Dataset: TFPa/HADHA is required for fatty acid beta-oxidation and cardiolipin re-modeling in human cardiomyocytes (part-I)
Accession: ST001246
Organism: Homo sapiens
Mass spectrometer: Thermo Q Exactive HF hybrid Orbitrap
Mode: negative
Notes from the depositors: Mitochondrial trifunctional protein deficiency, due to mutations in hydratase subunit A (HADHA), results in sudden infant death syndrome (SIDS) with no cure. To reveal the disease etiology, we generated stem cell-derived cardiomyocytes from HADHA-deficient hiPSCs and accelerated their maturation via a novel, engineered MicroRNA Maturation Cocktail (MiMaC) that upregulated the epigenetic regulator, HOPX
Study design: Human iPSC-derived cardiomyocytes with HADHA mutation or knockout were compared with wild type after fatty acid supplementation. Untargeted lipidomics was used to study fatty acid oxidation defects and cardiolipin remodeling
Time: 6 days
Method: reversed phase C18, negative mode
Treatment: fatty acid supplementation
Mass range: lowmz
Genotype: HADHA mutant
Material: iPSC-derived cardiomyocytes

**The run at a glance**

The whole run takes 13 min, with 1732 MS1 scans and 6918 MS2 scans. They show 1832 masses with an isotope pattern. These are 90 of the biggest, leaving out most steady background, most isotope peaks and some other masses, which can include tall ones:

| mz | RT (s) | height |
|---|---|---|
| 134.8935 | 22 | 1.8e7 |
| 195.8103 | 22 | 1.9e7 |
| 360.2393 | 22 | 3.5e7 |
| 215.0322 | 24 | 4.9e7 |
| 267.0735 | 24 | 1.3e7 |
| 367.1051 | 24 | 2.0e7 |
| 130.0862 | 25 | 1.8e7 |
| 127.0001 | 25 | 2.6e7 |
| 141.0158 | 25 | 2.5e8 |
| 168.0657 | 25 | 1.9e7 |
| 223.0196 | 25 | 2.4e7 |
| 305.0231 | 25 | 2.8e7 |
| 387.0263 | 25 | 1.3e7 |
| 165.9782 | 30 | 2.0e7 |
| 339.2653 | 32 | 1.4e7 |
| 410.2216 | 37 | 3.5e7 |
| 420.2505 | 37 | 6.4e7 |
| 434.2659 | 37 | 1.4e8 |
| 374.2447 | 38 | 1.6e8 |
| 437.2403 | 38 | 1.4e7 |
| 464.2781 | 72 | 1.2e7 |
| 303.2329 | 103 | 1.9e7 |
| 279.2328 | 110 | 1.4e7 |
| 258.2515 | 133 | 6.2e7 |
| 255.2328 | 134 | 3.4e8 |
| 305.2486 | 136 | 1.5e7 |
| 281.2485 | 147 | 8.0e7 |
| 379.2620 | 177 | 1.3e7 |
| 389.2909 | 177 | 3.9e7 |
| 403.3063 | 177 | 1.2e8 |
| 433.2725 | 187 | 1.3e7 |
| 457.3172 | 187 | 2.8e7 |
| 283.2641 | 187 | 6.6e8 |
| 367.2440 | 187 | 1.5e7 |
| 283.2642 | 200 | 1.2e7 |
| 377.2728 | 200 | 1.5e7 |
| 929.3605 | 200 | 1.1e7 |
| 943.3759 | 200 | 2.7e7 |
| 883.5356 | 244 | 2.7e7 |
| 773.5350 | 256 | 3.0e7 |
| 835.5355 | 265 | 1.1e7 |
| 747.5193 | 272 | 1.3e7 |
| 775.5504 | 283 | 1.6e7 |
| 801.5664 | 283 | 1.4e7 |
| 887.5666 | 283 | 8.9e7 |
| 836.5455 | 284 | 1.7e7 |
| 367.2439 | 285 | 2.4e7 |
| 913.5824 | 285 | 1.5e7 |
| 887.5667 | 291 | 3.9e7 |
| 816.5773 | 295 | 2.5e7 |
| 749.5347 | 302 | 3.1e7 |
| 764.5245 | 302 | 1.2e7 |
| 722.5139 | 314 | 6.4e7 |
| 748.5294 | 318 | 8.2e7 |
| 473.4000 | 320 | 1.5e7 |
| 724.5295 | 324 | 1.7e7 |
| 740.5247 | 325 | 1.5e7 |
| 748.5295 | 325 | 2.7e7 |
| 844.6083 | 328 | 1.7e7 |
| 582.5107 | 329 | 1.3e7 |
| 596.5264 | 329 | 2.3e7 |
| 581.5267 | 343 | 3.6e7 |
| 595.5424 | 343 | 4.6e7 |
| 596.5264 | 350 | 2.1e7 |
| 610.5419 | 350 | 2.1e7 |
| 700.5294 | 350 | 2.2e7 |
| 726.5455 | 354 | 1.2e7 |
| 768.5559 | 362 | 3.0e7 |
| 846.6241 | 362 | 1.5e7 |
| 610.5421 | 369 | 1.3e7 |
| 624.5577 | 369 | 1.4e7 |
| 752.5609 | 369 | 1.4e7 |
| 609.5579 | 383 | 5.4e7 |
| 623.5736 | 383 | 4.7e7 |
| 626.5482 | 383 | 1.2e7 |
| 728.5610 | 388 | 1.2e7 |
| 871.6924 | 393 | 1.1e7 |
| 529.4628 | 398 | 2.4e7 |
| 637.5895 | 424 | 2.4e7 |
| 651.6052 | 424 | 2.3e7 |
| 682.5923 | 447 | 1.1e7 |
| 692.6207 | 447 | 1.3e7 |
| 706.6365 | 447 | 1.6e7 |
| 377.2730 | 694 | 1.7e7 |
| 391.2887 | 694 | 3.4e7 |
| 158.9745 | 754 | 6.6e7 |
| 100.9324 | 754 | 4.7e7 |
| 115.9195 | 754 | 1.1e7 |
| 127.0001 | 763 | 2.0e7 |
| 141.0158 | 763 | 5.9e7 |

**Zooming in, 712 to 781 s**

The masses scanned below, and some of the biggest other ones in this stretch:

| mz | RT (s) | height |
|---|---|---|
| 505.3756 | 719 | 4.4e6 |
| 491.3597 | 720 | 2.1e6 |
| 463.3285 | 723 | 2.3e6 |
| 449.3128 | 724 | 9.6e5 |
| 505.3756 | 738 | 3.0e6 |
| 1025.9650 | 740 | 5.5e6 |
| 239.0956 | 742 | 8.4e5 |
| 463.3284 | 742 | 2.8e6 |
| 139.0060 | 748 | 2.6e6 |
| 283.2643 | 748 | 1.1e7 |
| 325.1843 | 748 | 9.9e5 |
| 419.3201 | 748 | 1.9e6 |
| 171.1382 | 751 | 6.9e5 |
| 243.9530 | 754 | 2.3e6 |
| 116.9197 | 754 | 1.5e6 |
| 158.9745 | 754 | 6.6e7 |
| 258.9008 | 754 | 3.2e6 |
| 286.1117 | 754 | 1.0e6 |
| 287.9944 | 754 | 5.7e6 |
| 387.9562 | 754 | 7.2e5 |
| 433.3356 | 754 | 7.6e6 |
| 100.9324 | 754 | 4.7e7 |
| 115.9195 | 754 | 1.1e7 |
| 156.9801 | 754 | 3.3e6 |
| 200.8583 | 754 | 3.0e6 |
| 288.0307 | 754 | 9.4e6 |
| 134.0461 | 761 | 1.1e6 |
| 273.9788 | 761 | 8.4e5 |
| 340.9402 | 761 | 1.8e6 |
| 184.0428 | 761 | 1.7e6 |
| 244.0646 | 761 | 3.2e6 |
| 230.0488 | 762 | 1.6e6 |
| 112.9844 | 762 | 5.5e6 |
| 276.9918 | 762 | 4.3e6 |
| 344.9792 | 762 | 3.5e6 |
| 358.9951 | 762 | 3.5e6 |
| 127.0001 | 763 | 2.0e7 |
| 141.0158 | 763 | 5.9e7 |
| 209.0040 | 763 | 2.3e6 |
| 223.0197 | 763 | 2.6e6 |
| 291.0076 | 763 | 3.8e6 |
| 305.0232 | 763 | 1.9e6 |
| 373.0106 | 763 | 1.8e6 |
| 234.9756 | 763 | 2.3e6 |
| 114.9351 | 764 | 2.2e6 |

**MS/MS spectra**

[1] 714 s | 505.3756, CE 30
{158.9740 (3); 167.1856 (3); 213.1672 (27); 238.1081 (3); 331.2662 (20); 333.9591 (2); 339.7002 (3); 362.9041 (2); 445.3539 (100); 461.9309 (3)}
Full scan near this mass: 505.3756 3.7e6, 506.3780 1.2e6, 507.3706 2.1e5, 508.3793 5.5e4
Best ion formula, uncertain: C27H53O8-.
Peak assignments: 445.3539: C25H49O6- loss of C2H4O2

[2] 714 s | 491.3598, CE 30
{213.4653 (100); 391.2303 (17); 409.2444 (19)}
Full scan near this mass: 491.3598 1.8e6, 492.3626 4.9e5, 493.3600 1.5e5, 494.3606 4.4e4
Best ion formula, uncertain: C26H51O8-. A better scan would help confirm this. Some main peaks are unassigned, so the spectrum may be mixed.

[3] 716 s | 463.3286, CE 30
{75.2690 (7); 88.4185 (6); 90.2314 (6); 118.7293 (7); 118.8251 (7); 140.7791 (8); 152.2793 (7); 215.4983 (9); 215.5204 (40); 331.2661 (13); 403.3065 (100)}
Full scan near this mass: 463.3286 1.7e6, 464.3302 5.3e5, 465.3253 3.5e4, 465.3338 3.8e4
The ion is C24H47O8-. A better scan would help confirm this.
Peak assignments: 403.3065: C22H43O6- loss of C2H4O2
Ranked candidates for C22H44O6 [M+CH3COO]-: 2-hexadecoxy-6-(hydroxymethyl)oxane-3,4,5-triol, CCCCCCCCCCCCCCCCOC1OC(CO)C(O)C(O)C1O (18%); other (82%)

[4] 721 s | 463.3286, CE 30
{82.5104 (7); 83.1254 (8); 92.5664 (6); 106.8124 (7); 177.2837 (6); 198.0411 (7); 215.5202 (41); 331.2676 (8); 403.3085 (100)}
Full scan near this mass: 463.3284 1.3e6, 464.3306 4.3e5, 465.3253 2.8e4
The ion is C24H47O8-. A better scan would help confirm this.

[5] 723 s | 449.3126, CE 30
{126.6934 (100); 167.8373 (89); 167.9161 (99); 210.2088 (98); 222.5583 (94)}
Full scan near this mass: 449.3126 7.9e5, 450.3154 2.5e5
Best ion formula, uncertain: C23H45O8-. A better scan would help confirm this. Some main peaks are unassigned, so the spectrum may be mixed.

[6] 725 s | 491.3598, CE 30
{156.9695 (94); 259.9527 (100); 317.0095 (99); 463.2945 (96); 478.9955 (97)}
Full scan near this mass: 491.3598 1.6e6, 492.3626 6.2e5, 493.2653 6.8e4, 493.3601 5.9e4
Best ion formula, uncertain: C26H51O8-. A better scan would help confirm this. Some main peaks are unassigned, so the spectrum may be mixed.

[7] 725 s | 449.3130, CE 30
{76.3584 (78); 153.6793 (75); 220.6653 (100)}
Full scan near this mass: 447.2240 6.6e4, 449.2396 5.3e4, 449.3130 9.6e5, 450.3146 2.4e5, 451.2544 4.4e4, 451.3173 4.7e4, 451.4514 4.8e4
Best ion formula, uncertain: C23H45O8-. A better scan would help confirm this. Some main peaks are unassigned, so the spectrum may be mixed.

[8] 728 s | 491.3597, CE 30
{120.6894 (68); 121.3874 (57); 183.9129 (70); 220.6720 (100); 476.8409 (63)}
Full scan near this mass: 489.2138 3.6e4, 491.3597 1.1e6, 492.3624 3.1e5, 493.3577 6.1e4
Best ion formula, uncertain: C26H51O8-. A better scan would help confirm this. Some main peaks are unassigned, so the spectrum may be mixed.

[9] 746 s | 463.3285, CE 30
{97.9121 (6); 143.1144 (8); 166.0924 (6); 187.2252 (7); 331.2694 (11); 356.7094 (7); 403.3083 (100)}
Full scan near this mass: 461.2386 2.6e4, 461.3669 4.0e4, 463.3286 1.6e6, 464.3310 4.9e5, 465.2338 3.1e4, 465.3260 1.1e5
Best ion formula, uncertain: C24H47O8-.

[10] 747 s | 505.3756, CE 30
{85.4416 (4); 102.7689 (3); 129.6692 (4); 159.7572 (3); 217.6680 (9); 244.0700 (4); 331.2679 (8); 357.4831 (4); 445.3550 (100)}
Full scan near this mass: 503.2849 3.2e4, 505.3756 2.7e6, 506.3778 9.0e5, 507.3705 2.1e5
Best ion formula, uncertain: C27H53O8-.

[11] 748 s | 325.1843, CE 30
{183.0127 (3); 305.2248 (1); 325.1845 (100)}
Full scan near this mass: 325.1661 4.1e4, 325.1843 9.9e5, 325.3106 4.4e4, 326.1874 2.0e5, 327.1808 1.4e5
C18H29O3S-; most likely C18H30O3S as [M-H]-. No structure assigned. Likely class: Benzene and substituted derivatives. A better scan would help confirm this.
Peak assignments: 183.0127: C8H7O3S-; 325.1845: C18H29O3S- (precursor)
Ranked candidates for C18H30O3S [M-H]-: 4-dodecan-3-ylbenzenesulfonic acid, CCCCCCCCCC(CC)c1ccc(S(=O)(=O)O)cc1 (16%); 4-dodecan-6-ylbenzenesulfonic acid, CCCCCCC(CCCCC)c1ccc(S(=O)(=O)O)cc1 (11%); 4-dodecan-2-ylbenzenesulfonic acid, CCCCCCCCCCC(C)c1ccc(S(=O)(=O)O)cc1 (6%); Dodecylbenzenesulfonic acid, CCCCCCCCCCCCc1ccc(S(=O)(=O)O)cc1 (5%); other (62%)

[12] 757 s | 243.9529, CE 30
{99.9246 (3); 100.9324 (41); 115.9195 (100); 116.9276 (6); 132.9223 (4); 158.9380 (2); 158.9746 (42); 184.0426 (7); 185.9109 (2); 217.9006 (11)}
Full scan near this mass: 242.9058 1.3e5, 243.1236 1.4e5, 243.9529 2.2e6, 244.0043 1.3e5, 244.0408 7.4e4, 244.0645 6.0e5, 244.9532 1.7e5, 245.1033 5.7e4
Likely inorganic or metal-containing ion.

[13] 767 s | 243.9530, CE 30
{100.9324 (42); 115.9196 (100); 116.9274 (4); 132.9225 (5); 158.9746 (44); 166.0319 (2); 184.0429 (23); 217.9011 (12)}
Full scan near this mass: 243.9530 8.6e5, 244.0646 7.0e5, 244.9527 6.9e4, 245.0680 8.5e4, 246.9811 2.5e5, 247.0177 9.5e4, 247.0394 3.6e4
Likely inorganic or metal-containing ion.

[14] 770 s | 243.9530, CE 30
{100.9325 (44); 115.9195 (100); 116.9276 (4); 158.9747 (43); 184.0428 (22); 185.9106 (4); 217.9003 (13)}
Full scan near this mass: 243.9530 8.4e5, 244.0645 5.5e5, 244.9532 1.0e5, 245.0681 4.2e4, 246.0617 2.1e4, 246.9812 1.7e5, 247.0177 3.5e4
Likely inorganic or metal-containing ion.

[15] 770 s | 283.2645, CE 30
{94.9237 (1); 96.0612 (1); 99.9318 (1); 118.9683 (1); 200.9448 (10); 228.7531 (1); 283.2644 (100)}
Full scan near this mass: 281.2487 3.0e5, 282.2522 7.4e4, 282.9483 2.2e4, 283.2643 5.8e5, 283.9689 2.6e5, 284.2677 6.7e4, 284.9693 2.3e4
Best ion formula, uncertain: C18H35O2-.

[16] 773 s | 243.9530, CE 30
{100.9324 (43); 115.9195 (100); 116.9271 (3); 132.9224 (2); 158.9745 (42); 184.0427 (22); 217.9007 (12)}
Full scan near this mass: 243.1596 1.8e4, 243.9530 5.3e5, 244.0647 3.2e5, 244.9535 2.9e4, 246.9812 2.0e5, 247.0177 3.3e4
Likely inorganic or metal-containing ion.

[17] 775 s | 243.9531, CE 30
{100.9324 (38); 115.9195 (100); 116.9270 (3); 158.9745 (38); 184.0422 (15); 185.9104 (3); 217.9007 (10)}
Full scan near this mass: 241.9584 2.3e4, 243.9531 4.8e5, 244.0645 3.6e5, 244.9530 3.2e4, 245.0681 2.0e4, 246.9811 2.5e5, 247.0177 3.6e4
Likely inorganic or metal-containing ion.

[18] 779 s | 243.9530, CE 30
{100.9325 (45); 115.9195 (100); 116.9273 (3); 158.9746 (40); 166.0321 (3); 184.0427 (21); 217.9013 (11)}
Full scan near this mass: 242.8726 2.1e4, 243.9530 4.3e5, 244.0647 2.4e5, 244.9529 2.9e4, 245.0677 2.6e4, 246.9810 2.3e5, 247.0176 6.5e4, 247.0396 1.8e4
Likely inorganic or metal-containing ion.

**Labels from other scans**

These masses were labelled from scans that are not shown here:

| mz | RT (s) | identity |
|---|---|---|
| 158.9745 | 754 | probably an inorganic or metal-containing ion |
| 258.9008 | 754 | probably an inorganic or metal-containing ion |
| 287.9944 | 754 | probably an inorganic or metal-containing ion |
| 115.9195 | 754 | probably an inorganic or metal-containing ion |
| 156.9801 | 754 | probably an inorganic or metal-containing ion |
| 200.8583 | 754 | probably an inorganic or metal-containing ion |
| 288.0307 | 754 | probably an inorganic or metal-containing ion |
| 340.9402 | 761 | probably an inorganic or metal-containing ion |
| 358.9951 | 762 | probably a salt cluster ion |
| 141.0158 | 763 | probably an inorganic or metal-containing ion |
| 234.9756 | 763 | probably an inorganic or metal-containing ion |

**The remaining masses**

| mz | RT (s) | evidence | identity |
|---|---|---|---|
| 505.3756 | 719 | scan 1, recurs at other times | tentatively C27H53O8- (perhaps background, or a peak's tail) |
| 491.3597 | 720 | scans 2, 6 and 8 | tentatively C26H51O8- (the spectrum may be mixed) |
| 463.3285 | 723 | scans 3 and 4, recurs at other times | probably C24H47O8- (perhaps background, or a peak's tail) |
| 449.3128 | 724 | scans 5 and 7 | tentatively C23H45O8- (the spectrum may be mixed) |
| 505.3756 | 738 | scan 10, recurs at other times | tentatively C27H53O8- (perhaps background, or a peak's tail) |
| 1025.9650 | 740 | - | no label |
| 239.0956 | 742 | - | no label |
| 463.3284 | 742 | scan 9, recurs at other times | tentatively C24H47O8- (perhaps background, or a peak's tail) |
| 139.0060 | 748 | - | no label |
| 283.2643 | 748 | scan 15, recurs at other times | tentatively C18H35O2- (perhaps background, or a peak's tail) |
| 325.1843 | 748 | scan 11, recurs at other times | probably C18H30O3S [M-H]- (perhaps background, or a peak's tail) |
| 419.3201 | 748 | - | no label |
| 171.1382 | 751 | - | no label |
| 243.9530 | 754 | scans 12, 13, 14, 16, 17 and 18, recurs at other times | probably an inorganic or metal-containing ion (perhaps background, or a peak's tail) |
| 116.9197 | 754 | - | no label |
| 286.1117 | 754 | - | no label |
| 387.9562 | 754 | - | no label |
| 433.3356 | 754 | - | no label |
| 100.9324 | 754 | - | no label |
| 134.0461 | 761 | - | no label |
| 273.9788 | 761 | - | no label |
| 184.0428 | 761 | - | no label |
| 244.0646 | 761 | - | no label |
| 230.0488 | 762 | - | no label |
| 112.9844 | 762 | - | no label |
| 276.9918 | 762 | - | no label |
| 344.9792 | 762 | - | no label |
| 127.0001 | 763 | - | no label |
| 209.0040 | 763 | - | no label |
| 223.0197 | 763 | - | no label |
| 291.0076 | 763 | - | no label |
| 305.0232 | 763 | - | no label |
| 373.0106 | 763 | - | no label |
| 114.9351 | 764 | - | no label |